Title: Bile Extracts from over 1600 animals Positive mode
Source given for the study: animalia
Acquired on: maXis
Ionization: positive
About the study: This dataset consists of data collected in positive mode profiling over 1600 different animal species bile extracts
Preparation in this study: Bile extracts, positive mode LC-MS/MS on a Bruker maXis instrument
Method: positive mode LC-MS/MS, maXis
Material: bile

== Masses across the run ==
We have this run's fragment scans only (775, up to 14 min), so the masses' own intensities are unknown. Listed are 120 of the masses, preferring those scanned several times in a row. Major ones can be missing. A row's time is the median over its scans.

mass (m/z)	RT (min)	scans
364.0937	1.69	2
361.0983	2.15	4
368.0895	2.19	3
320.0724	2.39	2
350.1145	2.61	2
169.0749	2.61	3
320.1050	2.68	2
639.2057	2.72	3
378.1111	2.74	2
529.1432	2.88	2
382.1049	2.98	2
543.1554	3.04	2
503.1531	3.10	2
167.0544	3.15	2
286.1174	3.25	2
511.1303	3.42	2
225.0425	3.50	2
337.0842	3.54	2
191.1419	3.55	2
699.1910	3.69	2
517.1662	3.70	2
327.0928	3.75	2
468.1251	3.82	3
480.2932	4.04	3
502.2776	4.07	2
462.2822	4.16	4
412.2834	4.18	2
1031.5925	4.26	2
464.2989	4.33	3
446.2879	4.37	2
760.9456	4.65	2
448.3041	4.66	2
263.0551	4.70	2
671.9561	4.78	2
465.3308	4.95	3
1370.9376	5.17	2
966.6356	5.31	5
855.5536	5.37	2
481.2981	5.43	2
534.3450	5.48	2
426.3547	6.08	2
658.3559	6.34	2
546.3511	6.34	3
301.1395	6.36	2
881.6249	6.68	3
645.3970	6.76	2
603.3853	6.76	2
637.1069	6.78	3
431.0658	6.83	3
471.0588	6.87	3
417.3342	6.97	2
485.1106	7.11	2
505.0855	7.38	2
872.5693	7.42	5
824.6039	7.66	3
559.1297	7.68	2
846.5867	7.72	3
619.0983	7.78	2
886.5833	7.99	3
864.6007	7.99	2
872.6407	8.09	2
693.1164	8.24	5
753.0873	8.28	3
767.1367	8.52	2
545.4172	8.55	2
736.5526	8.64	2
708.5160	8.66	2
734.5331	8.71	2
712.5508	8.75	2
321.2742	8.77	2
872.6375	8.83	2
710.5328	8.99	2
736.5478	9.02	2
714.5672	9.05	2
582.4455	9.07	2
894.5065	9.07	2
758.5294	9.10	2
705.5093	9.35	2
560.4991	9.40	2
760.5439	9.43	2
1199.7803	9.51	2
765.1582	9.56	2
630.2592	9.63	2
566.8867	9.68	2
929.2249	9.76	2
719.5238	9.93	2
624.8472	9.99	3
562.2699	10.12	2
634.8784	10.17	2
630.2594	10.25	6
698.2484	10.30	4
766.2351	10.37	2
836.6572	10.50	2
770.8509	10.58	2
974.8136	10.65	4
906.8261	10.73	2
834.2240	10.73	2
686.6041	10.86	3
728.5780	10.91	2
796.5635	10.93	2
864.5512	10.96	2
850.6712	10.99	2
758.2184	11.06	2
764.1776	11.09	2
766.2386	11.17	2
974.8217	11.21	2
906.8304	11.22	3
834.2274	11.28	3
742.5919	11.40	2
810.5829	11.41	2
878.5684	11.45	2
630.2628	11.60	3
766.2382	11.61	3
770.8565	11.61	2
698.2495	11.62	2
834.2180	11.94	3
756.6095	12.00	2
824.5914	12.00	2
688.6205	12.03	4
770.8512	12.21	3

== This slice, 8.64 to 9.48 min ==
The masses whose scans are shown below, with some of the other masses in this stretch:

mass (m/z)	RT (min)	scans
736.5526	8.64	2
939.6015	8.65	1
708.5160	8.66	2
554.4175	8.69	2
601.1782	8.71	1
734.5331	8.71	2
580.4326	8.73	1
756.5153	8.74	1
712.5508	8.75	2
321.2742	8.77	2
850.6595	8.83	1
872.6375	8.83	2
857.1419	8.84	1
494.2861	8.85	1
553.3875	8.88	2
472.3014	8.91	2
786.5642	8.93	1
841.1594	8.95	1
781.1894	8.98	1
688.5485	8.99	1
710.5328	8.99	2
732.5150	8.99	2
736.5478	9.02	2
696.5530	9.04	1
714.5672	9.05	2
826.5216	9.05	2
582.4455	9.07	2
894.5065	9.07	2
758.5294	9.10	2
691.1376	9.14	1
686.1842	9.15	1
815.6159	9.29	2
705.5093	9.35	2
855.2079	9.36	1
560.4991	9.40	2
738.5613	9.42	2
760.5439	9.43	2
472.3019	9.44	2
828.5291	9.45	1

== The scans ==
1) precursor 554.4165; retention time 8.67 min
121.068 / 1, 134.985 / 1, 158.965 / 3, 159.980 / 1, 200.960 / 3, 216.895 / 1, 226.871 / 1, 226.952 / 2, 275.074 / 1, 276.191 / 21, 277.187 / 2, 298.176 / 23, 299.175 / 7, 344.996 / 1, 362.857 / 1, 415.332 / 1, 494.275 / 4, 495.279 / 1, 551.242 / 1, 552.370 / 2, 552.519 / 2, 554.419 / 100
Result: Likely formula C33H57NO4 ([M+Na]+, ion C33H57NNaO4+). This ion alone may not settle the call. Confidence 0.85.
Peaks:
m/z 276.191 C15H27NNaO2+
m/z 415.332 C31H43+
m/z 554.419 C33H57NNaO4+ precursor

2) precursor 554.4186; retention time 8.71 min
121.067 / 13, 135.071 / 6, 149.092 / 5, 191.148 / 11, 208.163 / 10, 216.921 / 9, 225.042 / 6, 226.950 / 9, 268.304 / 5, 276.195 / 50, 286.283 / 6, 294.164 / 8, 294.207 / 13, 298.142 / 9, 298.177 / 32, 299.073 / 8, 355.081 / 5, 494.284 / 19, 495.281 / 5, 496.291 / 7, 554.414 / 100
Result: Ion formula C33H57NNaO4+; adduct and structure open. A better scan would help confirm this.

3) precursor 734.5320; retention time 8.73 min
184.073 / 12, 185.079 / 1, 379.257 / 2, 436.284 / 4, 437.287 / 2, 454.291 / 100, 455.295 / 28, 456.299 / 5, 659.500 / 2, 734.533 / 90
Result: [M+Na]+ of C44H73NO6; a weak lead is CCCCCC=CCC=CCCCCCCCC(=O)OC1CCC2(C)C(CCC3C2CC(O)C2(C)C(C(C)CCC(=O)NCC(=O)O)CCC32)C1 or something close to it. Confidence 0.70.

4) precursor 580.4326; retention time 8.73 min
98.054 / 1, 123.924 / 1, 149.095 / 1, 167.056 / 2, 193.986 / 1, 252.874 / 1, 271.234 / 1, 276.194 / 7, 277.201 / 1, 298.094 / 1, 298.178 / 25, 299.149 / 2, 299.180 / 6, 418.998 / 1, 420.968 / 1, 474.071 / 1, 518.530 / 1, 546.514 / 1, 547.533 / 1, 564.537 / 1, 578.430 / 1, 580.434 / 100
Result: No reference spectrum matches. Ranked ion formulas (unconfirmed): C30H63NO7P+ 0.51. The first would be C30H62NO7P as [M+H]+.

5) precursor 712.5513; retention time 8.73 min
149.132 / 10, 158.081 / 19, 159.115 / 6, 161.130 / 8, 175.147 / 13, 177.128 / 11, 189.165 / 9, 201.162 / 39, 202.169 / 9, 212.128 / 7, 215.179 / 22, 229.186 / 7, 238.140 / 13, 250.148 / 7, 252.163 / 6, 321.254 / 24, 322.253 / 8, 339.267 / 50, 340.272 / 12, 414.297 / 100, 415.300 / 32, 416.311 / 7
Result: Comes out with scan 3, and the two masses fit one molecule, C44H73NO6, as [M+Na]+ there and [M+H]+ here. [M+H]+ of C44H73NO6; a weak lead is CCCCCC=CCC=CCCCCCCCC(=O)OC1CCC2(C)C(CCC3C2CC(O)C2(C)C(C(C)CCC(=O)NCC(=O)O)CCC32)C1 or something close to it. Confidence 0.56. Class: Steroids and steroid derivatives.
Peaks:
m/z 149.132 C11H17+
m/z 158.081 C7H12NO3+
m/z 175.147 C13H19+
m/z 177.128 C12H17O+
m/z 189.165 C14H21+
m/z 201.162 C15H21+
m/z 212.128 C11H18NO3+
m/z 215.179 C16H23+
m/z 321.254 C24H33+
m/z 322.253 C23H32N+
m/z 339.267 C24H35O+

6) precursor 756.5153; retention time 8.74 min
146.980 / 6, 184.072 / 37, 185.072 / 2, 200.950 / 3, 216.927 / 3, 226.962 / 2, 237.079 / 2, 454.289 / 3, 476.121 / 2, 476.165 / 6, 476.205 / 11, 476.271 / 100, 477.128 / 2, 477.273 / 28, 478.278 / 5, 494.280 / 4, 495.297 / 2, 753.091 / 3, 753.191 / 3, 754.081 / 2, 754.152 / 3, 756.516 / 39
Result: Appears at about the same time as scan 3, and together they fit one molecule, C44H73NO6, as [M+Na]+ there and [M+2Na-H]+ here. Without that clue: A weak lead: PS 35:2, C41H76NO10P, [M+H-H2O]+. A better scan would help confirm this. Confidence 0.69.
Peaks:
m/z 184.072 C5H15NO4P+
m/z 476.205 C21H35NO9P+
m/z 476.271 C23H43NO7P+
m/z 756.516 C41H75NO9P+ precursor

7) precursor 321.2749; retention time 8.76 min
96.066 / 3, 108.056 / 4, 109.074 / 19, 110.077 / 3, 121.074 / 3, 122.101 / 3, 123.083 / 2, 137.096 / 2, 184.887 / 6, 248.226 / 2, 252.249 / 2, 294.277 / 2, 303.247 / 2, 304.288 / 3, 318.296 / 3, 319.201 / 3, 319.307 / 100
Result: Tentative composition C19H38NaO2+. This ion alone may not settle the call. Much of the strong signal is not assigned to this ion.

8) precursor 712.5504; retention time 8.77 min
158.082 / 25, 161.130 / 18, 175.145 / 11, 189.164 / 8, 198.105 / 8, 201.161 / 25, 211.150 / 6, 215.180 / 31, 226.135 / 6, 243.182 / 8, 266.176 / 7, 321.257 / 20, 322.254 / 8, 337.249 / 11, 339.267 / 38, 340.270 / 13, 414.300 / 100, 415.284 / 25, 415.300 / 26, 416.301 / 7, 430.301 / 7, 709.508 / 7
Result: Appears at about the same time as scan 3, and the two masses fit one molecule, C44H73NO6, as [M+Na]+ there and [M+H]+ here. [M+H]+ of C44H73NO6; a weak lead is CCCCCC=CCC=CCCCCCCCC(=O)OC1CCC2(C)C(CCC3C2CC(O)C2(C)C(C(C)CCC(=O)NCC(=O)O)CCC32)C1 or something close to it. Confidence 0.54.
Peaks:
m/z 158.082 C7H12NO3+
m/z 189.164 C14H21+
m/z 211.150 C16H19+
m/z 215.180 C16H23+
m/z 266.176 C15H24NO3+
m/z 321.257 C24H33+
m/z 322.254 C23H32N+
m/z 337.249 C24H33O+
m/z 339.267 C24H35O+
m/z 414.300 C26H40NO3+
m/z 415.284 C26H39O4+

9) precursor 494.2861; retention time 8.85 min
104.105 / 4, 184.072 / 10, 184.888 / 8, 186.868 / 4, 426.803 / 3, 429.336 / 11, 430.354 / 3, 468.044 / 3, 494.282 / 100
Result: Tentative composition C23H45NO8P+.

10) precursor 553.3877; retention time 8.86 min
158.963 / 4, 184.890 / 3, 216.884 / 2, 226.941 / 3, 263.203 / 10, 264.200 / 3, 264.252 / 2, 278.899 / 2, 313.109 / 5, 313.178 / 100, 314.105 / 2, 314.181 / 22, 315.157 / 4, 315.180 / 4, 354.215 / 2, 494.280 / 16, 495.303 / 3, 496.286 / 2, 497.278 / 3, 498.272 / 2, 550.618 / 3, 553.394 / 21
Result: Tentative composition C30H58NaO5S+. Confidence 0.67.
Candidates for C30H58O5S [M+Na]+, with the chance of each:
Didodecyl 3,3'-sulphinylbispropionate, CCCCCCCCCCCCOC(=O)CC[S+]([O-])CCC(=O)OCCCCCCCCCCCC 0.35
something else 0.65
Peaks:
m/z 313.109 C13H22NaO5S+
m/z 313.178 C15H30NaO3S+
m/z 315.157 C14H28NaO4S+
m/z 553.394 C30H58NaO5S+ precursor

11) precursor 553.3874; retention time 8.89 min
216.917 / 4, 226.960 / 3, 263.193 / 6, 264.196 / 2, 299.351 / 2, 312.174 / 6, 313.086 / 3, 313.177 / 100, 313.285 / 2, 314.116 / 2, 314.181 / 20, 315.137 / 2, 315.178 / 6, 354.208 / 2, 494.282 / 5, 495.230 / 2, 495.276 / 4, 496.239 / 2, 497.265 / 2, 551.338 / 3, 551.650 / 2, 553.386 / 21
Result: Tentative composition C30H58NaO5S+. Confidence 0.71.
Candidates for C30H58O5S [M+Na]+, with the chance of each:
Didodecyl 3,3'-sulphinylbispropionate, CCCCCCCCCCCCOC(=O)CC[S+]([O-])CCC(=O)OCCCCCCCCCCCC 0.37
something else 0.63
Peaks:
m/z 313.177 C15H30NaO3S+
m/z 553.386 C30H58NaO5S+ precursor

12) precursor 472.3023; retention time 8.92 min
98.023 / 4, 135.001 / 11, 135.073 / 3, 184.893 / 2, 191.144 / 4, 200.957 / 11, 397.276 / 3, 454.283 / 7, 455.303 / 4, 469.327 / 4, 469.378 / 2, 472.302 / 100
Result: Tentative composition C26H43NNaO5+. A better scan would help confirm this.

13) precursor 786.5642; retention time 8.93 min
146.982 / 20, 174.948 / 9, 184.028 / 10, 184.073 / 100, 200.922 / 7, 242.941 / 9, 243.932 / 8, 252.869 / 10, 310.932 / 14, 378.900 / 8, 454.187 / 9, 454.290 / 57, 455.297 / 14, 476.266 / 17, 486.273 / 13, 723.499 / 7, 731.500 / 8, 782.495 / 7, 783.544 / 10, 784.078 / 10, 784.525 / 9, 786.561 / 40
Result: Likely formula C43H80NO9P ([M+H]+, ion C43H81NO9P+). Confidence 0.76.
Peaks:
m/z 184.073 C5H15NO4P+
m/z 454.290 C21H45NO7P+
m/z 723.499 C41H72O8P+
m/z 786.561 C43H81NO9P+ precursor

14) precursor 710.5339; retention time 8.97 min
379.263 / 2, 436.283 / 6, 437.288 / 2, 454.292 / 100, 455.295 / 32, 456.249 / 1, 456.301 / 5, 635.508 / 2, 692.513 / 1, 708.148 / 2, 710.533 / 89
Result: Likely formula C42H73NO6 ([M+Na]+, ion C42H73NNaO6+). Confidence 0.90. Class: Steroids and steroid derivatives. A better scan would help confirm this.
Candidates for C42H73NO6 [M+Na]+, with the chance of each:
CCCCCCCCCCCCCCCC(=O)OC1CCC2(C)C(CCC3C2CC(O)C2(C)C(C(C)CCC(=O)NCC(=O)O)CCC32)C1 0.32
CCCCCCCCCCCCCCCC(=O)OC1CCC2(C)C(C1)CC(O)C1C2CCC2(C)C(C(C)CCC(=O)NCC(=O)O)CCC12 (in silico) 0.09
CCCCCCCCCCCCCCCC(=O)OC1CC2CC(O)CCC2(C)C2CCC3(C)C(C(C)CCC(=O)NCC(=O)O)CCC3C12 (in silico) 0.03
something else 0.56
Peaks:
m/z 436.283 C26H39NNaO3+
m/z 454.292 C26H41NNaO4+
m/z 710.533 C42H73NNaO6+ precursor

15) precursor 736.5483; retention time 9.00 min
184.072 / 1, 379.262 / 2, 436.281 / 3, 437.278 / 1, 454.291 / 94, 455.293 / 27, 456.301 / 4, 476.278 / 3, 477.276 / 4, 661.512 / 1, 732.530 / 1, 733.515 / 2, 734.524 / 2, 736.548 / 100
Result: Likely formula C44H75NO6 ([M+Na]+, ion C44H75NNaO6+). Confidence 0.96. Class: Steroids and steroid derivatives.
Candidates for C44H75NO6 [M+Na]+, with the chance of each:
CCCCCCCCC=CCCCCCCCC(=O)OC1CCC2(C)C(CCC3C2CC(O)C2(C)C(C(C)CCC(=O)NCC(=O)O)CCC32)C1 (in silico) 0.08
CCCCCCCCC=CCCCCCCCC(=O)OC1CC2C(CCC3CC(O)CCC32C)C2CCC(C(C)CCC(=O)NCC(=O)O)C12C (in silico) 0.05
CCCCCCCCC=CCCCCCCCC(=O)OC1CC2CC(O)CCC2(C)C2CCC3(C)C(C(C)CCC(=O)NCC(=O)O)CCC3C12 (in silico) 0.03
something else 0.84

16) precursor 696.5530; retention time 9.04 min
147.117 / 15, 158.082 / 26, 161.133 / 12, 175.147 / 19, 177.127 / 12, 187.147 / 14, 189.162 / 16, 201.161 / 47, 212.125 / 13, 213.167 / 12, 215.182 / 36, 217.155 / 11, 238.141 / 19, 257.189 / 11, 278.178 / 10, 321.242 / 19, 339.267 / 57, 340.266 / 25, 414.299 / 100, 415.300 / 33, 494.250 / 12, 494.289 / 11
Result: Tentative composition C44H74NO5+. Confidence 0.81.
Peaks:
m/z 147.117 C11H15+
m/z 158.082 C7H12NO3+
m/z 161.133 C12H17+
m/z 175.147 C13H19+
m/z 177.127 C12H17O+
m/z 187.147 C14H19+
m/z 189.162 C14H21+
m/z 238.141 C13H20NO3+
m/z 257.189 C18H25O+
m/z 321.242 C20H33O3+
m/z 339.267 C24H35O+
m/z 340.266 C23H34NO+
m/z 414.299 C26H40NO3+

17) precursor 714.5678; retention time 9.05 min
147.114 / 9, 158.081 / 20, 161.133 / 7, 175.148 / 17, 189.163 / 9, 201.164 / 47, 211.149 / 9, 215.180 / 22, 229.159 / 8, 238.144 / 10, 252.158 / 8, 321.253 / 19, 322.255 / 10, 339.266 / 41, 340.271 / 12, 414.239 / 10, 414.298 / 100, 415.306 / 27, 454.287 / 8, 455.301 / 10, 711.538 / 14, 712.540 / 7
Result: Comes out with scan 15, and together they fit one molecule, C44H75NO6, as [M+Na]+ there and [M+H]+ here. The ion is then C44H76NO6+.
Candidates for C44H75NO6 [M+H]+, with the chance of each:
CCCCCCCCC=CCCCCCCCC(=O)OC1CCC2(C)C(CCC3C2CC(O)C2(C)C(C(C)CCC(=O)NCC(=O)O)CCC32)C1 (in silico) 0.14
something else 0.86
Peaks:
m/z 158.081 C7H12NO3+
m/z 161.133 C12H17+
m/z 175.148 C13H19+
m/z 189.163 C14H21+
m/z 201.164 C15H21+
m/z 211.149 C16H19+
m/z 215.180 C16H23+
m/z 229.159 C16H21O+
m/z 238.144 C13H20NO3+
m/z 252.158 C14H22NO3+
m/z 339.266 C24H35O+
m/z 414.298 C26H40NO3+
m/z 415.306 C23H43O6+

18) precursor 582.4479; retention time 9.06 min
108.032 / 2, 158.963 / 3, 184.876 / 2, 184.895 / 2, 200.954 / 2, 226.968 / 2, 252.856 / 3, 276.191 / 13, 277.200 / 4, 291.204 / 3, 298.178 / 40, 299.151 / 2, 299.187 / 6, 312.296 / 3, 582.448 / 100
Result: Likely formula C35H61NO4 ([M+Na]+, ion C35H61NNaO4+). A better scan would help confirm this. Confidence 0.86.
Peaks:
m/z 276.191 C15H27NNaO2+
m/z 582.448 C35H61NNaO4+ precursor

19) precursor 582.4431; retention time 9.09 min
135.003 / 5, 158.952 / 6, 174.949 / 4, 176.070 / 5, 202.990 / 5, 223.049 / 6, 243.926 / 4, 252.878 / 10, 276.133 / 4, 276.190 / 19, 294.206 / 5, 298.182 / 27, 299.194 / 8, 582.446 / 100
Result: Tentative composition C35H61NNaO4+. A better scan would help confirm this. Confidence 0.71.
Peaks:
m/z 135.003 C5H4NaO3+
m/z 176.070 C10H10NO2+
m/z 276.190 C15H27NNaO2+
m/z 298.182 C19H24NO2+
m/z 582.446 C35H61NNaO4+ precursor

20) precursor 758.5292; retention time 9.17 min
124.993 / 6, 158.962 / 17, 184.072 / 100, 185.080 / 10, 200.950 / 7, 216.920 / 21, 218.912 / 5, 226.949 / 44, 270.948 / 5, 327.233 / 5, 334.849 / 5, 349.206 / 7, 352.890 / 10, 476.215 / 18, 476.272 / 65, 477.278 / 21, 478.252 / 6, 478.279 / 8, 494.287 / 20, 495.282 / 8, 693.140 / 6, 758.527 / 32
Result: Tentative composition C41H77NO9P+.
Peaks:
m/z 184.072 C5H15NO4P+
m/z 185.080 C9H13O4+
m/z 476.272 C23H43NO7P+
m/z 478.252 C22H41NO8P+
m/z 494.287 C23H45NO8P+
m/z 758.527 C41H77NO9P+ precursor

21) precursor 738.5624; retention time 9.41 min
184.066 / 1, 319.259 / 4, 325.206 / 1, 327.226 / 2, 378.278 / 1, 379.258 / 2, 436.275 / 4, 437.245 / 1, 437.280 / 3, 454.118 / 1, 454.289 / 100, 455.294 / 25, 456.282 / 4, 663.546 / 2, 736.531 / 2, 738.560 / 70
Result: [M+Na]+ of C44H77NO6; a weak lead is CCCCCCCCCCCCCCCCCC(=O)OC1CCC2(C)C(CCC3C2CC(O)C2(C)C(C(C)CCC(=O)NCC(=O)O)CCC32)C1 or something close to it. Confidence 0.51. Class: Steroids and steroid derivatives.
Candidates for C44H77NO6 [M+Na]+, with the chance of each:
CCCCCCCCCCCCCCCCCC(=O)OC1CCC2(C)C(CCC3C2CC(O)C2(C)C(C(C)CCC(=O)NCC(=O)O)CCC32)C1 0.35
CCCCCCCCCCCCCCCCCC(=O)OC1CCC2(C)C(C1)CC(O)C1C2CCC2(C)C(C(C)CCC(=O)NCC(=O)O)CCC12 (in silico) 0.06
something else 0.59
Peaks:
m/z 319.259 C19H36NaO2+
m/z 454.289 C26H41NNaO4+
m/z 738.560 C44H77NNaO6+ precursor

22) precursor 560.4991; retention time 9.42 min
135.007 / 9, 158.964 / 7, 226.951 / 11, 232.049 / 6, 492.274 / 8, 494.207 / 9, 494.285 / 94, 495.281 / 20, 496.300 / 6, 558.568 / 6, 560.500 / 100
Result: Tentative composition C36H66NO3+. A better scan would help confirm this. Much of the strong signal is not assigned to this ion.

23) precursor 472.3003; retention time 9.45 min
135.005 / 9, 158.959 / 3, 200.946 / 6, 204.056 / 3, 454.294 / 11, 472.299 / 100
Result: Likely glycodeoxycholic acid, CC(CCC(=O)NCC(=O)O)C1CCC2C3CCC4CC(O)CCC4(C)C3CC(O)C12C or a close isomer (C26H43NO5, [M+Na]+). Confidence 0.74. Class: Steroids and steroid derivatives. A better scan would help confirm this.
Candidates for C26H43NO5 [M+Na]+, with the chance of each:
glycodeoxycholic acid, CC(CCC(=O)NCC(=O)O)C1CCC2C3CCC4CC(O)CCC4(C)C3CC(O)C12C 0.08
Glycohyodeoxycholic acid, CC(CCC(=O)NCC(=O)O)C1CCC2C3CC(O)C4CC(O)CCC4(C)C3CCC12C 0.05
CC(CCC(=O)NCC(=O)O)C1CCC2C3C(O)CC4CCCCC4(C)C3CC(O)C12C (in silico) 0.04
something else 0.83
Peaks:
m/z 135.005 C5H4NaO3+
m/z 454.294 C26H41NNaO4+ (H2O lost)
m/z 472.299 C26H43NNaO5+ precursor

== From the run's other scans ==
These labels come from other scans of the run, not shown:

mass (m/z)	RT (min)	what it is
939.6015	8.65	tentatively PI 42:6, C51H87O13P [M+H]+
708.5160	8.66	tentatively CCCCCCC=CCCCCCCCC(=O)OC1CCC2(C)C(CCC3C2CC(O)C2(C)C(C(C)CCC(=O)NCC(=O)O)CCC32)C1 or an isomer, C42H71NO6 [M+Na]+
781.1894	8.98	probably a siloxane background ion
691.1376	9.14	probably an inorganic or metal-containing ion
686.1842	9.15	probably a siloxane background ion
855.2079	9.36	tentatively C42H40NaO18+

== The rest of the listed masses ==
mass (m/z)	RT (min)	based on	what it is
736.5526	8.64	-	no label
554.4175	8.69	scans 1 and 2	probably C33H57NO4 [M+Na]+
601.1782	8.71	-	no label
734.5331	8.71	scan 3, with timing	probably [M+Na]+ of the molecule that gives 712.5508 (C44H73NO6)
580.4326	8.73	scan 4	no label
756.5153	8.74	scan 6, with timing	tentatively PS 35:2, C41H76NO10P [M+H-H2O]+, though it may just be [M+2Na-H]+ of the molecule that gives 712.5508 (C44H73NO6)
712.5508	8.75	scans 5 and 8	tentatively CCCCCC=CCC=CCCCCCCCC(=O)OC1CCC2(C)C(CCC3C2CC(O)C2(C)C(C(C)CCC(=O)NCC(=O)O)CCC32)C1 or an isomer, C44H73NO6 [M+H]+
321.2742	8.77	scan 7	tentatively C19H38NaO2+ (the spectrum may be mixed)
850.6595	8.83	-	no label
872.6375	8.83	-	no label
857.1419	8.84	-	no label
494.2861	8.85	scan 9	tentatively C23H45NO8P+
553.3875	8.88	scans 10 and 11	tentatively C30H58NaO5S+
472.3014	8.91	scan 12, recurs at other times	tentatively C26H43NNaO5+ (perhaps background, or a peak's tail)
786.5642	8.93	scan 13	probably C43H80NO9P [M+H]+
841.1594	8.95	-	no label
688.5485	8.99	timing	probably [M+H]+ of the molecule that gives 710.5328 (C42H73NO6)
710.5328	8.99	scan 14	probably C42H73NO6 [M+Na]+
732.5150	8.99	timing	probably [M+2Na-H]+ of the molecule that gives 710.5328 (C42H73NO6)
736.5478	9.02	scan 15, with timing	probably [M+Na]+ of the molecule that gives 714.5672 (C44H75NO6)
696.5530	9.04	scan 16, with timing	probably [M+H-H2O]+ of the molecule that gives 714.5672 (C44H75NO6)
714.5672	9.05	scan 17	probably C44H75NO6 [M+H]+
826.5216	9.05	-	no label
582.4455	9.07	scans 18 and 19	probably C35H61NO4 [M+Na]+
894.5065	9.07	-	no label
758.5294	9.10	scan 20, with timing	tentatively C41H77NO9P+, though it may just be [M+2Na-H]+ of the molecule that gives 714.5672 (C44H75NO6)
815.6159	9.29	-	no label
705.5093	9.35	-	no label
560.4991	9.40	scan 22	tentatively C36H66NO3+ (the spectrum may be mixed)
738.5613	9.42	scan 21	tentatively CCCCCCCCCCCCCCCCCC(=O)OC1CCC2(C)C(CCC3C2CC(O)C2(C)C(C(C)CCC(=O)NCC(=O)O)CCC32)C1 or an isomer, C44H77NO6 [M+Na]+
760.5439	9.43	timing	probably [M+2Na-H]+ of the molecule that gives 738.5613 (C44H77NO6)
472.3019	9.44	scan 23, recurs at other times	likely glycodeoxycholic acid or an isomer, C26H43NO5 [M+Na]+ (perhaps background, or a peak's tail)
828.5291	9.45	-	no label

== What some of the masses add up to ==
- At 8.75 min, 2 masses probably come from one molecule, tentatively CCCCCC=CCC=CCCCCCCCC(=O)OC1CCC2(C)C(CCC3C2CC(O)C2(C)C(C(C)CCC(=O)NCC(=O)O)CCC32)C1 or an isomer (C44H73NO6): 712.5508 [M+H]+ and 734.5331 [M+Na]+.
- At 8.99 min, 3 masses probably come from one molecule, C42H73NO6: 710.5328 [M+Na]+, 688.5485 [M+H]+ and 732.5150 [M+2Na-H]+.
- At 9.05 min, 3 masses probably come from one molecule, C44H75NO6: 714.5672 [M+H]+, 736.5478 [M+Na]+ and 696.5530 [M+H-H2O]+.
- At 9.42 min, 2 masses probably come from one molecule, tentatively CCCCCCCCCCCCCCCCCC(=O)OC1CCC2(C)C(CCC3C2CC(O)C2(C)C(C(C)CCC(=O)NCC(=O)O)CCC32)C1 or an isomer (C44H77NO6): 738.5613 [M+Na]+ and 760.5439 [M+2Na-H]+.